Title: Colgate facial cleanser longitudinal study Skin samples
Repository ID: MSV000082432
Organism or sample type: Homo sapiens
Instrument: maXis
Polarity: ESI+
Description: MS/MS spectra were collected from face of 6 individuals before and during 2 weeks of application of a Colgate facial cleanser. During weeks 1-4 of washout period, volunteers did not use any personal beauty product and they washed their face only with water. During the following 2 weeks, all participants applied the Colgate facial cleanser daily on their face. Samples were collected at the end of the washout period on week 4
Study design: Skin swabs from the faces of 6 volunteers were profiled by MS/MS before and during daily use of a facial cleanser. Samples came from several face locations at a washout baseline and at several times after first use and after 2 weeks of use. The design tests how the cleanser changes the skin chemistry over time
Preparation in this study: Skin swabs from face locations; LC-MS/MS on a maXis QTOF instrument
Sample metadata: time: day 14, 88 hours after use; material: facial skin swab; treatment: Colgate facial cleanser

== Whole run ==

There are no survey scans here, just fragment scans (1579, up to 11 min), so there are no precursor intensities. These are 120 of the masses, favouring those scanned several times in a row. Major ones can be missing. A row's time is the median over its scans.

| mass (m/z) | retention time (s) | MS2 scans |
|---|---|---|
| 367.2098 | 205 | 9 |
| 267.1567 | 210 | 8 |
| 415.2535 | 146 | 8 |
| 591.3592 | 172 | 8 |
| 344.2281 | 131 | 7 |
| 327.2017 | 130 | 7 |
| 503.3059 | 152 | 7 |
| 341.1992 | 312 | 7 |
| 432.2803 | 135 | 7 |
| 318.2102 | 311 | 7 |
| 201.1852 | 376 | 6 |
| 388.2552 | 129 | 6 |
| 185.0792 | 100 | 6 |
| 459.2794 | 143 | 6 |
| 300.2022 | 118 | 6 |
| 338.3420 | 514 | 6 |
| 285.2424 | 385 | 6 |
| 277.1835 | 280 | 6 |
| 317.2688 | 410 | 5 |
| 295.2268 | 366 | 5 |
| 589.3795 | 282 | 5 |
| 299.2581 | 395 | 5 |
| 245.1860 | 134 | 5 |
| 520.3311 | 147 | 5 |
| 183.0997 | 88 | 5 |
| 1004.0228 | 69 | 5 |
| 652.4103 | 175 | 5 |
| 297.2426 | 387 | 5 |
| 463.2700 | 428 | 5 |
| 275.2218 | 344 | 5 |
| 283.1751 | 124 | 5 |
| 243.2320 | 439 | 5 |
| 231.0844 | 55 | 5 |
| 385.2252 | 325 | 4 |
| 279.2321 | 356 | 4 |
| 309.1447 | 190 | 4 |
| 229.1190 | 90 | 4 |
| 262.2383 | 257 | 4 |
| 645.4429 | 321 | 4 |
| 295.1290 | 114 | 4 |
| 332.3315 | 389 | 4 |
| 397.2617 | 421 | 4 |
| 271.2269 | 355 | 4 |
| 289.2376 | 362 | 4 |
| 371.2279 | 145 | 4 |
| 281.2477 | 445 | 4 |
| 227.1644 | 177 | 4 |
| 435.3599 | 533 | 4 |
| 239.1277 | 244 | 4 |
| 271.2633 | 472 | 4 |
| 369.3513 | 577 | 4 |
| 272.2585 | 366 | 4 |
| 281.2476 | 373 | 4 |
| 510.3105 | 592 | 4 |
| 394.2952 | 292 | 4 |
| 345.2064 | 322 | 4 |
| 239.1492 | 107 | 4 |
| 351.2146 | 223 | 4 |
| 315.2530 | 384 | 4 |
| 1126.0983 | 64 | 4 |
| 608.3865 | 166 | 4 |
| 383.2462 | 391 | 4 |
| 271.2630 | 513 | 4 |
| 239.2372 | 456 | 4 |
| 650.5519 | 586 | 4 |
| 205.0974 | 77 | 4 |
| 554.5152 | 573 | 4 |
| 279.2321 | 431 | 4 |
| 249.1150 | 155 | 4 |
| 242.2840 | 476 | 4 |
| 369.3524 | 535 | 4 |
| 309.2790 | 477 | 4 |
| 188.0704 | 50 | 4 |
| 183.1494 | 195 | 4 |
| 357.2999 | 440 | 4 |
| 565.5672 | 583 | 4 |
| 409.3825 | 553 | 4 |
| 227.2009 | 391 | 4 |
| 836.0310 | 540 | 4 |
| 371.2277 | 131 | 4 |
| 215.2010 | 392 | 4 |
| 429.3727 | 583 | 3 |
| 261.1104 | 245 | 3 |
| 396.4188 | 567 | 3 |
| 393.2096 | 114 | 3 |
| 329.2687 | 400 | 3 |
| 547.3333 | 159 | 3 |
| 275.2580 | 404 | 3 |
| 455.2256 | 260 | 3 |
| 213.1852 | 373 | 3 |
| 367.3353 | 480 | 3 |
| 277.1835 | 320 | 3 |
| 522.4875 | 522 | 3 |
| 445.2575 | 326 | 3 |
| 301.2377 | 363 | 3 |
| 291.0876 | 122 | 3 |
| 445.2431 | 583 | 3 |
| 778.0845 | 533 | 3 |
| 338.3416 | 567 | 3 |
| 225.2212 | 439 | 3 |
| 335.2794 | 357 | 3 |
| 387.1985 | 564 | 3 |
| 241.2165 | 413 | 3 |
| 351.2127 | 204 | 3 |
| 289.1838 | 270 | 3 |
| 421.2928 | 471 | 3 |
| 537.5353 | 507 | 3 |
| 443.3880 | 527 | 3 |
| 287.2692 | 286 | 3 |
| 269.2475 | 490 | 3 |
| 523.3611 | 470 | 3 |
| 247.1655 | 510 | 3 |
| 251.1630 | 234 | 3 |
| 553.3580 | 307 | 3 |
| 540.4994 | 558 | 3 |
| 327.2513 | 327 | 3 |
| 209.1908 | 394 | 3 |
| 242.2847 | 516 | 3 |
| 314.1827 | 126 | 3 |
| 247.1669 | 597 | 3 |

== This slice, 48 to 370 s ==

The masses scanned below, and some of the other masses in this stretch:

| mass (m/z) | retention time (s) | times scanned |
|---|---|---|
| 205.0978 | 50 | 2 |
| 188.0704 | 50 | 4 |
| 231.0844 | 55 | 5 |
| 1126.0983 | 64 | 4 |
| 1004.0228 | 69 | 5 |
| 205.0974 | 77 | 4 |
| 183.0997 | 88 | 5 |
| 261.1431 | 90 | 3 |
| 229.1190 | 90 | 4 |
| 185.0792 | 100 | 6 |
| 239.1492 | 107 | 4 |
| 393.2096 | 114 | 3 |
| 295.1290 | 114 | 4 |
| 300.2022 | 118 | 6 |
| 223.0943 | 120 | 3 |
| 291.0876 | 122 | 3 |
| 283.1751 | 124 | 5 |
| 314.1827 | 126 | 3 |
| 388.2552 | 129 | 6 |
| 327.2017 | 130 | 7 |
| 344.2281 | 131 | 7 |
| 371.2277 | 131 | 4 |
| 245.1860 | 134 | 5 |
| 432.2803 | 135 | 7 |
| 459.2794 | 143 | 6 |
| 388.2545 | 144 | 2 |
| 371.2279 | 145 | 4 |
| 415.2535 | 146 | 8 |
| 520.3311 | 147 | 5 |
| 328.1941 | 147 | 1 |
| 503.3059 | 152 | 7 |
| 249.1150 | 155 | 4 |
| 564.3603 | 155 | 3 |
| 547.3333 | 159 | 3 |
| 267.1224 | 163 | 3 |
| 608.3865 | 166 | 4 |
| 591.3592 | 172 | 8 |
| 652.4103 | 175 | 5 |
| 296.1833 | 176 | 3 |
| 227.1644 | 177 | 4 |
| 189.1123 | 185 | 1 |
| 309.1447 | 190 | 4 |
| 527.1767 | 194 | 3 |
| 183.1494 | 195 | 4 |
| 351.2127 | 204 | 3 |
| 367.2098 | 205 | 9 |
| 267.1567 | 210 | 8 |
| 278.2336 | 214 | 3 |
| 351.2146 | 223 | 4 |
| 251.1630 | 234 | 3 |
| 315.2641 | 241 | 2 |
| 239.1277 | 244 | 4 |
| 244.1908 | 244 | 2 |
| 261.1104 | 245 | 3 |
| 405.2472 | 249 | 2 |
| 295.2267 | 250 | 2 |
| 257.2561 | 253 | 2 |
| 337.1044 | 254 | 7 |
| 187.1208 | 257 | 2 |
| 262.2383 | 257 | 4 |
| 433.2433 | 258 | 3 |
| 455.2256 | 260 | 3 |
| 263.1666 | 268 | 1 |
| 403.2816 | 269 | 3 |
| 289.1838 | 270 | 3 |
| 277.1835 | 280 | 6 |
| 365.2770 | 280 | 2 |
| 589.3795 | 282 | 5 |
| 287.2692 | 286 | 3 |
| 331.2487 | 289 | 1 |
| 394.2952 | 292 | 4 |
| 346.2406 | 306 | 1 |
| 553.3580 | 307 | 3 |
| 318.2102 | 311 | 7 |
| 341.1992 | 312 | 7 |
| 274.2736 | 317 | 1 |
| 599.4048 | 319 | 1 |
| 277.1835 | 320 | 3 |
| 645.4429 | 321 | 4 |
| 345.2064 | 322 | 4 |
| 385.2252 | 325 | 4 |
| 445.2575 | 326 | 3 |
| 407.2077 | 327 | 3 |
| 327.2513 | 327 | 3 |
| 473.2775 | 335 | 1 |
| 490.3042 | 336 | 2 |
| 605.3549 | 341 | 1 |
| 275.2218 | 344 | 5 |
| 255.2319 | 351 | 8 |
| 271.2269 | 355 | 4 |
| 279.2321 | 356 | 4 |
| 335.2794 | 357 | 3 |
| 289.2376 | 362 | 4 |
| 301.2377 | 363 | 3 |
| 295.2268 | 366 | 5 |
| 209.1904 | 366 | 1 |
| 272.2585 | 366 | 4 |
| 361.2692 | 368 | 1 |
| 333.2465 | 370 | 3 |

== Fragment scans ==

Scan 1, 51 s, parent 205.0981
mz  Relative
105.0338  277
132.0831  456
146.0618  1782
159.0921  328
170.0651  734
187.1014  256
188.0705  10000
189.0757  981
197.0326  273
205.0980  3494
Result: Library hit: Tryptophan; C11H12N2O2; [M+H]+; NC(Cc1c[nH]c2ccccc12)C(=O)O. Alternative with the same formula: O=C(O)CNCc1c[nH]c2ccccc12.
Peak formulas, by exact mass: 205.0980 precursor; 188.0705 C11H10NO2+; 159.0921 C10H11N2+

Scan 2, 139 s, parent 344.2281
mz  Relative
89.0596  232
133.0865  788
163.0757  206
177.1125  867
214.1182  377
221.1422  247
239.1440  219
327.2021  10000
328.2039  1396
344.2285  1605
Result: C14H30O8, seen as [M+NH4]+; assigned to heptaethylene glycol, OCCOCCOCCOCCOCCOCCOCCO. Class: Organooxygen compounds.
Possible structures for C14H30O8 [M+NH4]+ (probability): 96% heptaethylene glycol, OCCOCCOCCOCCOCCOCCOCCO; 4% none of these
Peak formulas, by exact mass: 344.2285 precursor; 327.2021 C14H31O8+; 177.1125 C8H17O4+ from *CCOCCOCCOCCO; 133.0865 C6H13O3+ from *CCOCCOCCO

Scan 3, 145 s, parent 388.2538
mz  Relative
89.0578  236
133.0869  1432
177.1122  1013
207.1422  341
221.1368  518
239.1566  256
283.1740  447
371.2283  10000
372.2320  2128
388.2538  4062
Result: [M+NH4]+ of C16H34O9, probably Octaethylene glycol, OCCOCCOCCOCCOCCOCCOCCOCCO.
Possible structures for C16H34O9 [M+NH4]+ (probability): 87% Octaethylene glycol, OCCOCCOCCOCCOCCOCCOCCOCCO; 13% none of these
Peak formulas, by exact mass: 388.2538 precursor; 371.2283 C16H35O9+; 283.1740 C12H27O7+ from *OCCOCCOCCOCCOCCOCCO; 177.1122 C8H17O4+ from *CCOCCOCCOCCO; 133.0869 C6H13O3+ from *CCOCCOCCO

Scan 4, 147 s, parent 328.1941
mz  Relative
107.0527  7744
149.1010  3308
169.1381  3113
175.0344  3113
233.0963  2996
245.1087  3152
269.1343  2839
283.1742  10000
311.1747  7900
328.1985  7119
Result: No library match. Formula: undetermined. Neutral losses: CH3NO to 283.1742.

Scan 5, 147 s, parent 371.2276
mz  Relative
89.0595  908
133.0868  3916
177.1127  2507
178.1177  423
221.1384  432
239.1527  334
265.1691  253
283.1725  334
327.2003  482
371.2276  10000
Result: Elutes with scan 3, and the two masses fit one molecule, C16H34O9, as [M+NH4]+ there and [M+H]+ here. That would make the ion C16H35O9+.
Peak formulas, by exact mass: 371.2276 precursor; 327.2003 C14H31O8+; 283.1725 C12H27O7+; 221.1384 C10H21O5+; 177.1127 C8H17O4+; 133.0868 C6H13O3+; 89.0595 C4H9O2+

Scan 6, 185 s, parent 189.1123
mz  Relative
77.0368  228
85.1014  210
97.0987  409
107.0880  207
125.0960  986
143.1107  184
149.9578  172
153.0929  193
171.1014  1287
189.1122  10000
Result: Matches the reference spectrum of Azelaic acid. Formula C9H16O4, ion [M+H]+, structure O=C(O)CCCCCCCC(=O)O. Lipid shorthand: FA 9:1;O2.
Peak formulas, by exact mass: 189.1122 precursor; 171.1014 C9H15O3+; 125.0960 C8H13O+

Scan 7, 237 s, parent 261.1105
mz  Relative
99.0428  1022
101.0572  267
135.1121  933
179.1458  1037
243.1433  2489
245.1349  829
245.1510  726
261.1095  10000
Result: Best ion formula, uncertain: C13H18NaO4+. This scan alone may not settle the call.

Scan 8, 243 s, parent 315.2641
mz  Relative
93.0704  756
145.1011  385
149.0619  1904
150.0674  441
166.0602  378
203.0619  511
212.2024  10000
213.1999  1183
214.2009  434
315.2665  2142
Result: Best ion formula, uncertain: C17H35N2O3+. This scan alone may not settle the call.

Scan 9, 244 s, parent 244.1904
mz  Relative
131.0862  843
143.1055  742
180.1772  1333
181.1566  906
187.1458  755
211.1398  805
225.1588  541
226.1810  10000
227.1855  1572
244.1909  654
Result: Tentatively N-Undecanoylglycine, CCCCCCCCCCC(=O)NCC(=O)O or a related isomer (C13H25NO3, [M+H]+). This scan alone may not settle the call.
Peak formulas, by exact mass: 244.1909 precursor; 226.1810 C13H24NO2+; 143.1055 C8H15O2+; 131.0862 C10H11+

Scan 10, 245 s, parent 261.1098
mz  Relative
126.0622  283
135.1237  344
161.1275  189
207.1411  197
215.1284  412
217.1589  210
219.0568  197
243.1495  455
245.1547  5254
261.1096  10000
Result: Best ion formula, uncertain: C13H18NaO4+. This scan alone may not settle the call.

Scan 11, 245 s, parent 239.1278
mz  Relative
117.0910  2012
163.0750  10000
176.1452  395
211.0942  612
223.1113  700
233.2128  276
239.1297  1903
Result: Likely formula C13H18O4 ([M+H]+, ion C13H19O4+).
Peak formulas, by exact mass: 239.1297 precursor; 163.0750 C10H11O2+; 117.0910 C6H13O2+

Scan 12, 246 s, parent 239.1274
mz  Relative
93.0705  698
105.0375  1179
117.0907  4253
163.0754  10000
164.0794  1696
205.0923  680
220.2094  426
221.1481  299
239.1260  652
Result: Likely formula C13H18O4 ([M+H]+, ion C13H19O4+). Class: Benzene and substituted derivatives. This scan alone may not settle the call.
Peak formulas, by exact mass: 239.1260 precursor; 163.0754 C10H11O2+; 117.0907 C6H13O2+; 93.0705 C7H9+

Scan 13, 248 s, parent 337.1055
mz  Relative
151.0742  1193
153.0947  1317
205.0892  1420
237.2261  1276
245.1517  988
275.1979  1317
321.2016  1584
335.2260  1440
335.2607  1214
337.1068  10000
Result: Best ion formula, uncertain: C18H18NaO5+. Another ion of the same compound would help confirm this.

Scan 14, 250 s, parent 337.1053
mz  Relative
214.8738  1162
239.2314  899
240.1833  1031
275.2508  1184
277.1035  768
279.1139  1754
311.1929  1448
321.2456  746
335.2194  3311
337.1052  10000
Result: Best ion formula, uncertain: C18H18NaO5+. Another ion of the same compound would help confirm this.

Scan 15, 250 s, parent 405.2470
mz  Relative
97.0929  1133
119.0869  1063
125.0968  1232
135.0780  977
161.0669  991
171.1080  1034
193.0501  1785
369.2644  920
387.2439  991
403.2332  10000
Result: The ion is C20H37O8+. This scan alone may not settle the call.

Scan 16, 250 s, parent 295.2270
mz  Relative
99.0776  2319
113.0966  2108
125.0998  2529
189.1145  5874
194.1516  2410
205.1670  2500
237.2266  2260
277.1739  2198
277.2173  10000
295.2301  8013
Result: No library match. Formula: undetermined. Neutral losses: H2O to 277.2173. By mass alone: 113.0966 C7H13O+.

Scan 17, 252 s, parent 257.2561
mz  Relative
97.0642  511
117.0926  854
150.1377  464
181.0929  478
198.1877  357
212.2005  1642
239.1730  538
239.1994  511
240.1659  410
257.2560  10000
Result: Best ion formula, uncertain: C15H33N2O+. This scan alone may not settle the call.

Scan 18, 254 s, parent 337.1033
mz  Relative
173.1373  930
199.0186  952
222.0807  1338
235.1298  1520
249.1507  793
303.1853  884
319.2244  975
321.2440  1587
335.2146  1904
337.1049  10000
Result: The ion is C18H18NaO5+. Another ion of the same compound would help confirm this.

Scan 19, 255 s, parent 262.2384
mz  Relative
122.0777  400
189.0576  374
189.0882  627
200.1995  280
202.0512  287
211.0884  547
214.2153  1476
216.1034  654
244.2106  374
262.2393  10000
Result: Best ion formula, uncertain: C14H32NO3+. This scan alone may not settle the call.

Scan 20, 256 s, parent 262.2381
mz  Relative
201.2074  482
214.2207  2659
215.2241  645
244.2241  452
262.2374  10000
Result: Best ion formula, uncertain: C14H32NO3+. This scan alone may not settle the call.

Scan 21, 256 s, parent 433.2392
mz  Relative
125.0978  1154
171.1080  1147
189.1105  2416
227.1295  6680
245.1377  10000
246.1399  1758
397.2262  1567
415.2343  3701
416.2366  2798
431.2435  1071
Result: Best ion formula, uncertain: C21H37O9+.
Peak formulas, by exact mass: 415.2343 C21H35O8+; 245.1377 C12H21O5+; 189.1105 C9H17O4+

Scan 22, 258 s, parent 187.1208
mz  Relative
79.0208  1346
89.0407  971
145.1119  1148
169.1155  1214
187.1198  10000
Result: Best ion formula, uncertain: C10H16N2Na+. Another ion of the same compound would help confirm this.

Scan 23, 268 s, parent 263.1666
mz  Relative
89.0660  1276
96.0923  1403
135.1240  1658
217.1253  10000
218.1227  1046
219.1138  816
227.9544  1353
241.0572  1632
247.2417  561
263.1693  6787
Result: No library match. Candidate ion formulas, none certain: C13H27O3S+, score 0.09. Neutral losses: C2H6O to 217.1253.

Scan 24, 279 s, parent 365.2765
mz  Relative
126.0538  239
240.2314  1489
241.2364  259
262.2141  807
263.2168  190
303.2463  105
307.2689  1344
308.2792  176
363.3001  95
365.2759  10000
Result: Lauramidopropyl betaine, CCCCCCCCCCCC(=O)NCCC[N+](C)(C)CC(=O)[O-] or a close isomer (C19H38N2O3, [M+Na]+).
Peak formulas, by exact mass: 365.2759 precursor; 240.2314 C15H30NO+; 126.0538 C6H8NO2+

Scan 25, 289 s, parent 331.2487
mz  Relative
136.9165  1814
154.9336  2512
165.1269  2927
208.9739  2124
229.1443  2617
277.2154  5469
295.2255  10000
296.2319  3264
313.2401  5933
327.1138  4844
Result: Best ion formula, uncertain: C18H35O5+.

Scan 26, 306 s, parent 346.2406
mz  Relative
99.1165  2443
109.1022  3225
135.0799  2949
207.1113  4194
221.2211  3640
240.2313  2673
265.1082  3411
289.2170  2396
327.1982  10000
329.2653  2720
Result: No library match. Formula: undetermined. By mass alone: 109.1022 C8H13+, 99.1165 C7H15+.

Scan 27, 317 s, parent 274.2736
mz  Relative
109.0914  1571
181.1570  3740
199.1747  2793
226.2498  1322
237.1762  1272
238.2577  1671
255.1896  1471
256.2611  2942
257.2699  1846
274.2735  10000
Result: Best ion formula, uncertain: C16H36NO2+.

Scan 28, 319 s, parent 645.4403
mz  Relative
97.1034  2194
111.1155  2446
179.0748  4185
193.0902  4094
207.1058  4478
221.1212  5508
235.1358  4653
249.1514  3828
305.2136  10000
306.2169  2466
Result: The ion is C32H69O8S2+.
Peak formulas, by exact mass: 305.2136 C16H33O3S+; 249.1514 C12H25O3S+; 235.1358 C11H23O3S+; 221.1212 C10H21O3S+; 207.1058 C9H19O3S+; 193.0902 C8H17O3S+; 179.0748 C7H15O3S+; 111.1155 C8H15+

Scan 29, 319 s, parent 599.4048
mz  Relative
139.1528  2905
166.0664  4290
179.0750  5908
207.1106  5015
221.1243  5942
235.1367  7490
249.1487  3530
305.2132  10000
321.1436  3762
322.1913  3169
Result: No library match. Formula: undetermined.

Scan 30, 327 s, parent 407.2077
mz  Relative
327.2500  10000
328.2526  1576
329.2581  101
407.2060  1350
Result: Likely formula C17H36O7S ([M+Na]+, ion C17H36NaO7S+).
Possible structures for C17H36O7S [M+Na]+ (probability): 46% 2-[2-(2-undecoxyethoxy)ethoxy]ethyl hydrogen sulfate, CCCCCCCCCCCOCCOCCOCCOS(=O)(=O)O; 54% none of these
Peak formulas, by exact mass: 407.2060 precursor; 327.2500 C17H36NaO4+

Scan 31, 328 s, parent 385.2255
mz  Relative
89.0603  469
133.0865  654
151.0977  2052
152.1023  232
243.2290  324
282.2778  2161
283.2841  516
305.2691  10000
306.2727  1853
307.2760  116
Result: Appears at about the same time as scan 30, and the two masses fit one molecule, C17H36O7S, as [M+Na]+ there and [M+H]+ here. Tentatively 2-[2-(2-undecoxyethoxy)ethoxy]ethyl hydrogen sulfate, CCCCCCCCCCCOCCOCCOCCOS(=O)(=O)O or a related isomer (C17H36O7S, [M+H]+). This scan alone may not settle the call.
Peak formulas, by exact mass: 305.2691 C17H37O4+; 133.0865 C6H13O3+; 89.0603 C4H9O2+

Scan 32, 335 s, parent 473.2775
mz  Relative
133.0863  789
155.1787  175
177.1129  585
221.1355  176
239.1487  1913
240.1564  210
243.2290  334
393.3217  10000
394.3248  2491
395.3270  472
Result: Likely formula C21H44O9S ([M+H]+, ion C21H45O9S+).
Possible structures for C21H44O9S [M+H]+ (probability): 20% CCCCCCCCCCCOCCOCCOCCOCCOCCOS(=O)(=O)O (in silico); 80% none of these
Peak formulas, by exact mass: 393.3217 C21H45O6+; 239.1487 C10H23O6+; 177.1129 C8H17O4+; 133.0863 C6H13O3+

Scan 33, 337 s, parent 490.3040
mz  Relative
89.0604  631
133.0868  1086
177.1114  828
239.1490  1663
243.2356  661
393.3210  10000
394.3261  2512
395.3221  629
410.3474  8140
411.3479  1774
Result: Elutes with scan 32, and the two masses fit one molecule, C21H44O9S, as [M+H]+ there and [M+NH4]+ here. So this ion is probably C21H48NO9S+.
Possible structures for C21H44O9S [M+NH4]+ (probability): 17% CCCCCCCCCCCOCCOCCOCCOCCOCCOS(=O)(=O)O (in silico); 83% none of these
Peak formulas, by exact mass: 393.3210 C21H45O6+; 239.1490 C10H23O6+; 177.1114 C8H17O4+; 133.0868 C6H13O3+; 89.0604 C4H9O2+

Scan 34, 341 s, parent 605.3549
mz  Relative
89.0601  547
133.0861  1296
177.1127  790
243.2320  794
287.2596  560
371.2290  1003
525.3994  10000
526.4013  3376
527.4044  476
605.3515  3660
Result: Likely formula C27H56O12S ([M+H]+, ion C27H57O12S+).
Possible structures for C27H56O12S [M+H]+ (probability): 22% CCCCCCCCCCCOCCOCCOCCOCCOCCOCCOCCOCCOS(=O)(=O)O (in silico); 78% none of these
Peak formulas, by exact mass: 605.3515 precursor; 525.3994 C27H57O9+; 371.2290 C16H35O9+; 287.2596 C17H35O3+; 243.2320 C15H31O2+; 177.1127 C8H17O4+; 133.0861 C6H13O3+; 89.0601 C4H9O2+

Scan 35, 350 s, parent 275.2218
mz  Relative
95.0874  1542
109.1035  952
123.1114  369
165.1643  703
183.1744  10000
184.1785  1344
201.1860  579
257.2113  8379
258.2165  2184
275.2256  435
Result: Lipid MG 12:0 (C15H30O4, [M+H]+); chains and positions are not fixed.
Peak formulas, by exact mass: 257.2113 C15H29O3+; 201.1860 C12H25O2+; 183.1744 C12H23O+; 165.1643 C12H21+

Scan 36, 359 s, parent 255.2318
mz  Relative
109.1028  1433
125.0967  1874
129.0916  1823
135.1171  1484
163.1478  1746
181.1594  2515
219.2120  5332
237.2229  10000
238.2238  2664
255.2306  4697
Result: The ion is C16H31O2+.
Possible structures for C16H30O2 [M+H]+ (probability): 14% 5-hexadecanolide, CCCCCCCCCCCC1CCCC(=O)O1; 4% 5-Dodecyldihydro-2(3H)-furanone, CCCCCCCCCCCCC1CCC(=O)O1; 82% none of these
Peak formulas, by exact mass: 255.2306 precursor; 237.2229 C16H29O+; 219.2120 C16H27+; 181.1594 C12H21O+; 135.1171 C10H15+; 129.0916 C7H13O2+; 125.0967 C8H13O+

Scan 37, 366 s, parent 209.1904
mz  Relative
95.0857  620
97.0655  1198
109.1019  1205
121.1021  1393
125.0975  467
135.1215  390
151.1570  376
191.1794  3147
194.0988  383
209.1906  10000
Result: The ion is C14H25O+. May be an in-source fragment.
Peak formulas, by exact mass: 209.1906 precursor; 191.1794 C14H23+; 121.1021 C9H13+; 109.1019 C8H13+; 97.0655 C6H9O+; 95.0857 C7H11+

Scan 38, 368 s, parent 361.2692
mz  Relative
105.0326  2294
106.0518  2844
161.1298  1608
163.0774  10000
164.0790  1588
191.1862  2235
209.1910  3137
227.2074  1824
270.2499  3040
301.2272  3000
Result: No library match. Formula: undetermined.

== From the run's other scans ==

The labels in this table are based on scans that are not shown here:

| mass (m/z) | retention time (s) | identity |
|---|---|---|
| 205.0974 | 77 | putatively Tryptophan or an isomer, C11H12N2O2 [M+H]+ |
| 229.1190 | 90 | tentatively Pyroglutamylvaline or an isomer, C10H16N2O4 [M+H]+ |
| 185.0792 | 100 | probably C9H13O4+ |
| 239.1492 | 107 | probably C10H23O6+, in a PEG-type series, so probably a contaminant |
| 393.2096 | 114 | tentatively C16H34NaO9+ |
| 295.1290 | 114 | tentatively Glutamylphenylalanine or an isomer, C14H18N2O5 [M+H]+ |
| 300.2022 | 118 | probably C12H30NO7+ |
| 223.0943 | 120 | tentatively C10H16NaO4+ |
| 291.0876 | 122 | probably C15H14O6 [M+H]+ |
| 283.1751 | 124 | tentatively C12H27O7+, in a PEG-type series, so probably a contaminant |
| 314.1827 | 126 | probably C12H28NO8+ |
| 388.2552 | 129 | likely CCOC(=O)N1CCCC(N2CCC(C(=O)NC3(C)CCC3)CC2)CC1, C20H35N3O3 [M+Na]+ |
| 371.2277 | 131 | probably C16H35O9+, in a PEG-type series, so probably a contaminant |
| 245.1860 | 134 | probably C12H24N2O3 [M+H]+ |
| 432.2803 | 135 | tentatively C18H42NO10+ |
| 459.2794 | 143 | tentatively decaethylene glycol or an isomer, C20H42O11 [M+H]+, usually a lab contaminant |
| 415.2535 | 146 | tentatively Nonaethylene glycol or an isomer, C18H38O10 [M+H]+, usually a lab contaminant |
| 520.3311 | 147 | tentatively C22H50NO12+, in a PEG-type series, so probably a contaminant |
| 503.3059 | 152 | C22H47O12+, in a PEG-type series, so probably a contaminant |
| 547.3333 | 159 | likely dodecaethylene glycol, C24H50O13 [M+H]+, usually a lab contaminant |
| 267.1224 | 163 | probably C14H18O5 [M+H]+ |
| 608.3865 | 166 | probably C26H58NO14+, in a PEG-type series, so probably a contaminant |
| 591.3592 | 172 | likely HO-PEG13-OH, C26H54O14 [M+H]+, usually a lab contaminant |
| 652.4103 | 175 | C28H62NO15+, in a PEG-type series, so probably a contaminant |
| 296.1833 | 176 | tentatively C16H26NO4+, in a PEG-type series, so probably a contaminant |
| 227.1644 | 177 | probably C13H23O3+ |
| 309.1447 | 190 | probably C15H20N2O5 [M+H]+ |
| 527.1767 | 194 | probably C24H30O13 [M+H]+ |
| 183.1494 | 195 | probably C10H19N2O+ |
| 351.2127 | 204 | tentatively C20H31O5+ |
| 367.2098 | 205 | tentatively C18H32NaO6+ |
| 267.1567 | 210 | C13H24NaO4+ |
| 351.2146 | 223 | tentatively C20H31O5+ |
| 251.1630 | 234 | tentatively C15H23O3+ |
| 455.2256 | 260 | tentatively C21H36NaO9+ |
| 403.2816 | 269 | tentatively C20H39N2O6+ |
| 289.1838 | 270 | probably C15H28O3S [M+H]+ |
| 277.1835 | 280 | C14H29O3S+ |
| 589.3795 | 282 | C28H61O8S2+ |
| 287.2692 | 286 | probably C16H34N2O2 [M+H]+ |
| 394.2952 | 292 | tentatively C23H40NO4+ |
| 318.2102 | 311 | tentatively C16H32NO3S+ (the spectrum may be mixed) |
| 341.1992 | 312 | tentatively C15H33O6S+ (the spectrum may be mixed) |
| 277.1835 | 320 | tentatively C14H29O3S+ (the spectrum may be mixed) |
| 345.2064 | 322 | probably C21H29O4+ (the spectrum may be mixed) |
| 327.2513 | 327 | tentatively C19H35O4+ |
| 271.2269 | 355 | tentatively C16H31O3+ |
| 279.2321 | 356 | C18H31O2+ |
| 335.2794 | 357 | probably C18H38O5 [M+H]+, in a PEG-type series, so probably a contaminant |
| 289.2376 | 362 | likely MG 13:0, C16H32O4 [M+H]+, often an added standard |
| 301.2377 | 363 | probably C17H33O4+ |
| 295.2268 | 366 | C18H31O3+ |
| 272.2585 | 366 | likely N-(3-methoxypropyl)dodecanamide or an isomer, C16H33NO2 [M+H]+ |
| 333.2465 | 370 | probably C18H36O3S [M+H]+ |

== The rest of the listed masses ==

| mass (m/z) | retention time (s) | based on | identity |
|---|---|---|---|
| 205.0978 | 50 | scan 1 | putatively Tryptophan or an isomer, C11H12N2O2 [M+H]+ |
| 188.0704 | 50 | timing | probably [M+H-NH3]+ of the molecule that gives 205.0978 (putatively Tryptophan or an isomer) |
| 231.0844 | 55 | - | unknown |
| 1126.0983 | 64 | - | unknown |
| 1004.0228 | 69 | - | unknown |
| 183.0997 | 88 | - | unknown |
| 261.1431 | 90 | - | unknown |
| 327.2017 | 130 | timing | probably [M+H]+ of the molecule that gives 344.2281 (heptaethylene glycol), usually a lab contaminant |
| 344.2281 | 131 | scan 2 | heptaethylene glycol, C14H30O8 [M+NH4]+, usually a lab contaminant |
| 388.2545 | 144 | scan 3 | likely Octaethylene glycol, C16H34O9 [M+NH4]+, usually a lab contaminant |
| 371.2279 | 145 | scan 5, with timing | probably [M+H]+ of the molecule that gives 388.2545 (likely Octaethylene glycol), usually a lab contaminant |
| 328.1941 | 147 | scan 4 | unknown |
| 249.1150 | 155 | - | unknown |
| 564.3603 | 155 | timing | probably [M+NH4]+ of the molecule that gives 547.3333 (likely dodecaethylene glycol), usually a lab contaminant |
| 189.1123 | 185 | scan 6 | putatively Azelaic acid, C9H16O4 [M+H]+ |
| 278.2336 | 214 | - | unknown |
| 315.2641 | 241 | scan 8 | tentatively C17H35N2O3+ |
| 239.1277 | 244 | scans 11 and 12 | probably C13H18O4 [M+H]+ |
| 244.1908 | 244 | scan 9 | tentatively N-Undecanoylglycine or an isomer, C13H25NO3 [M+H]+ |
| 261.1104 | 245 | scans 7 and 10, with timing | probably [M+Na]+ of the molecule that gives 239.1277 (C13H18O4) |
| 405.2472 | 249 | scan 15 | probably C20H37O8+ |
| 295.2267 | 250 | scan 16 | unknown |
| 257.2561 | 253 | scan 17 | tentatively C15H33N2O+ |
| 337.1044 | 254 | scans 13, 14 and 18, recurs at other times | tentatively C18H18NaO5+ (perhaps background, or a peak's tail) |
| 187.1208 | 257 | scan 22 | tentatively C10H16N2Na+ |
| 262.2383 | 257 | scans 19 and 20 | tentatively C14H32NO3+ |
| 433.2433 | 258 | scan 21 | tentatively C21H37O9+ |
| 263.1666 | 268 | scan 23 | unknown |
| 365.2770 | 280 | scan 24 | Lauramidopropyl betaine or an isomer, C19H38N2O3 [M+Na]+, usually a lab contaminant |
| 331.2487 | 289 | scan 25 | tentatively C18H35O5+ |
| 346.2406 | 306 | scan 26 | unknown |
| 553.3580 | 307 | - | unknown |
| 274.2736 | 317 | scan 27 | tentatively C16H36NO2+ |
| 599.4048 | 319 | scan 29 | unknown |
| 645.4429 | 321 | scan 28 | C32H69O8S2+ |
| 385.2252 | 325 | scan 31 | tentatively 2-[2-(2-undecoxyethoxy)ethoxy]ethyl hydrogen sulfate or an isomer, C17H36O7S [M+H]+, usually a lab contaminant |
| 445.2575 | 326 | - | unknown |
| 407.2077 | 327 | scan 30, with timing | probably [M+Na]+ of the molecule that gives 385.2252 (C17H36O7S), usually a lab contaminant |
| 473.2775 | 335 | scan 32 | probably C21H44O9S [M+H]+ |
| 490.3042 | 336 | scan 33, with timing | probably [M+NH4]+ of the molecule that gives 473.2775 (C21H44O9S) |
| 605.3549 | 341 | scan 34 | probably C27H56O12S [M+H]+ |
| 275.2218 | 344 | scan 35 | MG 12:0, C15H30O4 [M+H]+ |
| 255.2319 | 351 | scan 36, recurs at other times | C16H31O2+ (perhaps background, or a peak's tail) |
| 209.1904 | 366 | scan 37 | C14H25O+ |
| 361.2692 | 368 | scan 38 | unknown |

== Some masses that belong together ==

- At 50 s, 2 masses probably come from one molecule, putatively Tryptophan or an isomer (C11H12N2O2): 205.0978 [M+H]+ and 188.0704 [M+H-NH3]+.
- At 131 s, 2 masses probably come from one molecule, heptaethylene glycol (C14H30O8), usually a lab contaminant: 344.2281 [M+NH4]+ and 327.2017 [M+H]+.
- At 144 s, 2 masses probably come from one molecule, likely Octaethylene glycol (C16H34O9), usually a lab contaminant: 388.2545 [M+NH4]+ and 371.2279 [M+H]+.
- At 159 s, 2 masses probably come from one molecule, likely dodecaethylene glycol (C24H50O13), usually a lab contaminant: 547.3333 [M+H]+ and 564.3603 [M+NH4]+.
- At 244 s, 2 masses probably come from one molecule, C13H18O4: 239.1277 [M+H]+ and 261.1104 [M+Na]+.
- At 325 s, 2 masses probably come from one molecule, tentatively 2-[2-(2-undecoxyethoxy)ethoxy]ethyl hydrogen sulfate or an isomer (C17H36O7S), usually a lab contaminant: 385.2252 [M+H]+ and 407.2077 [M+Na]+.
- At 335 s, 2 masses probably come from one molecule, C21H44O9S: 473.2775 [M+H]+ and 490.3042 [M+NH4]+.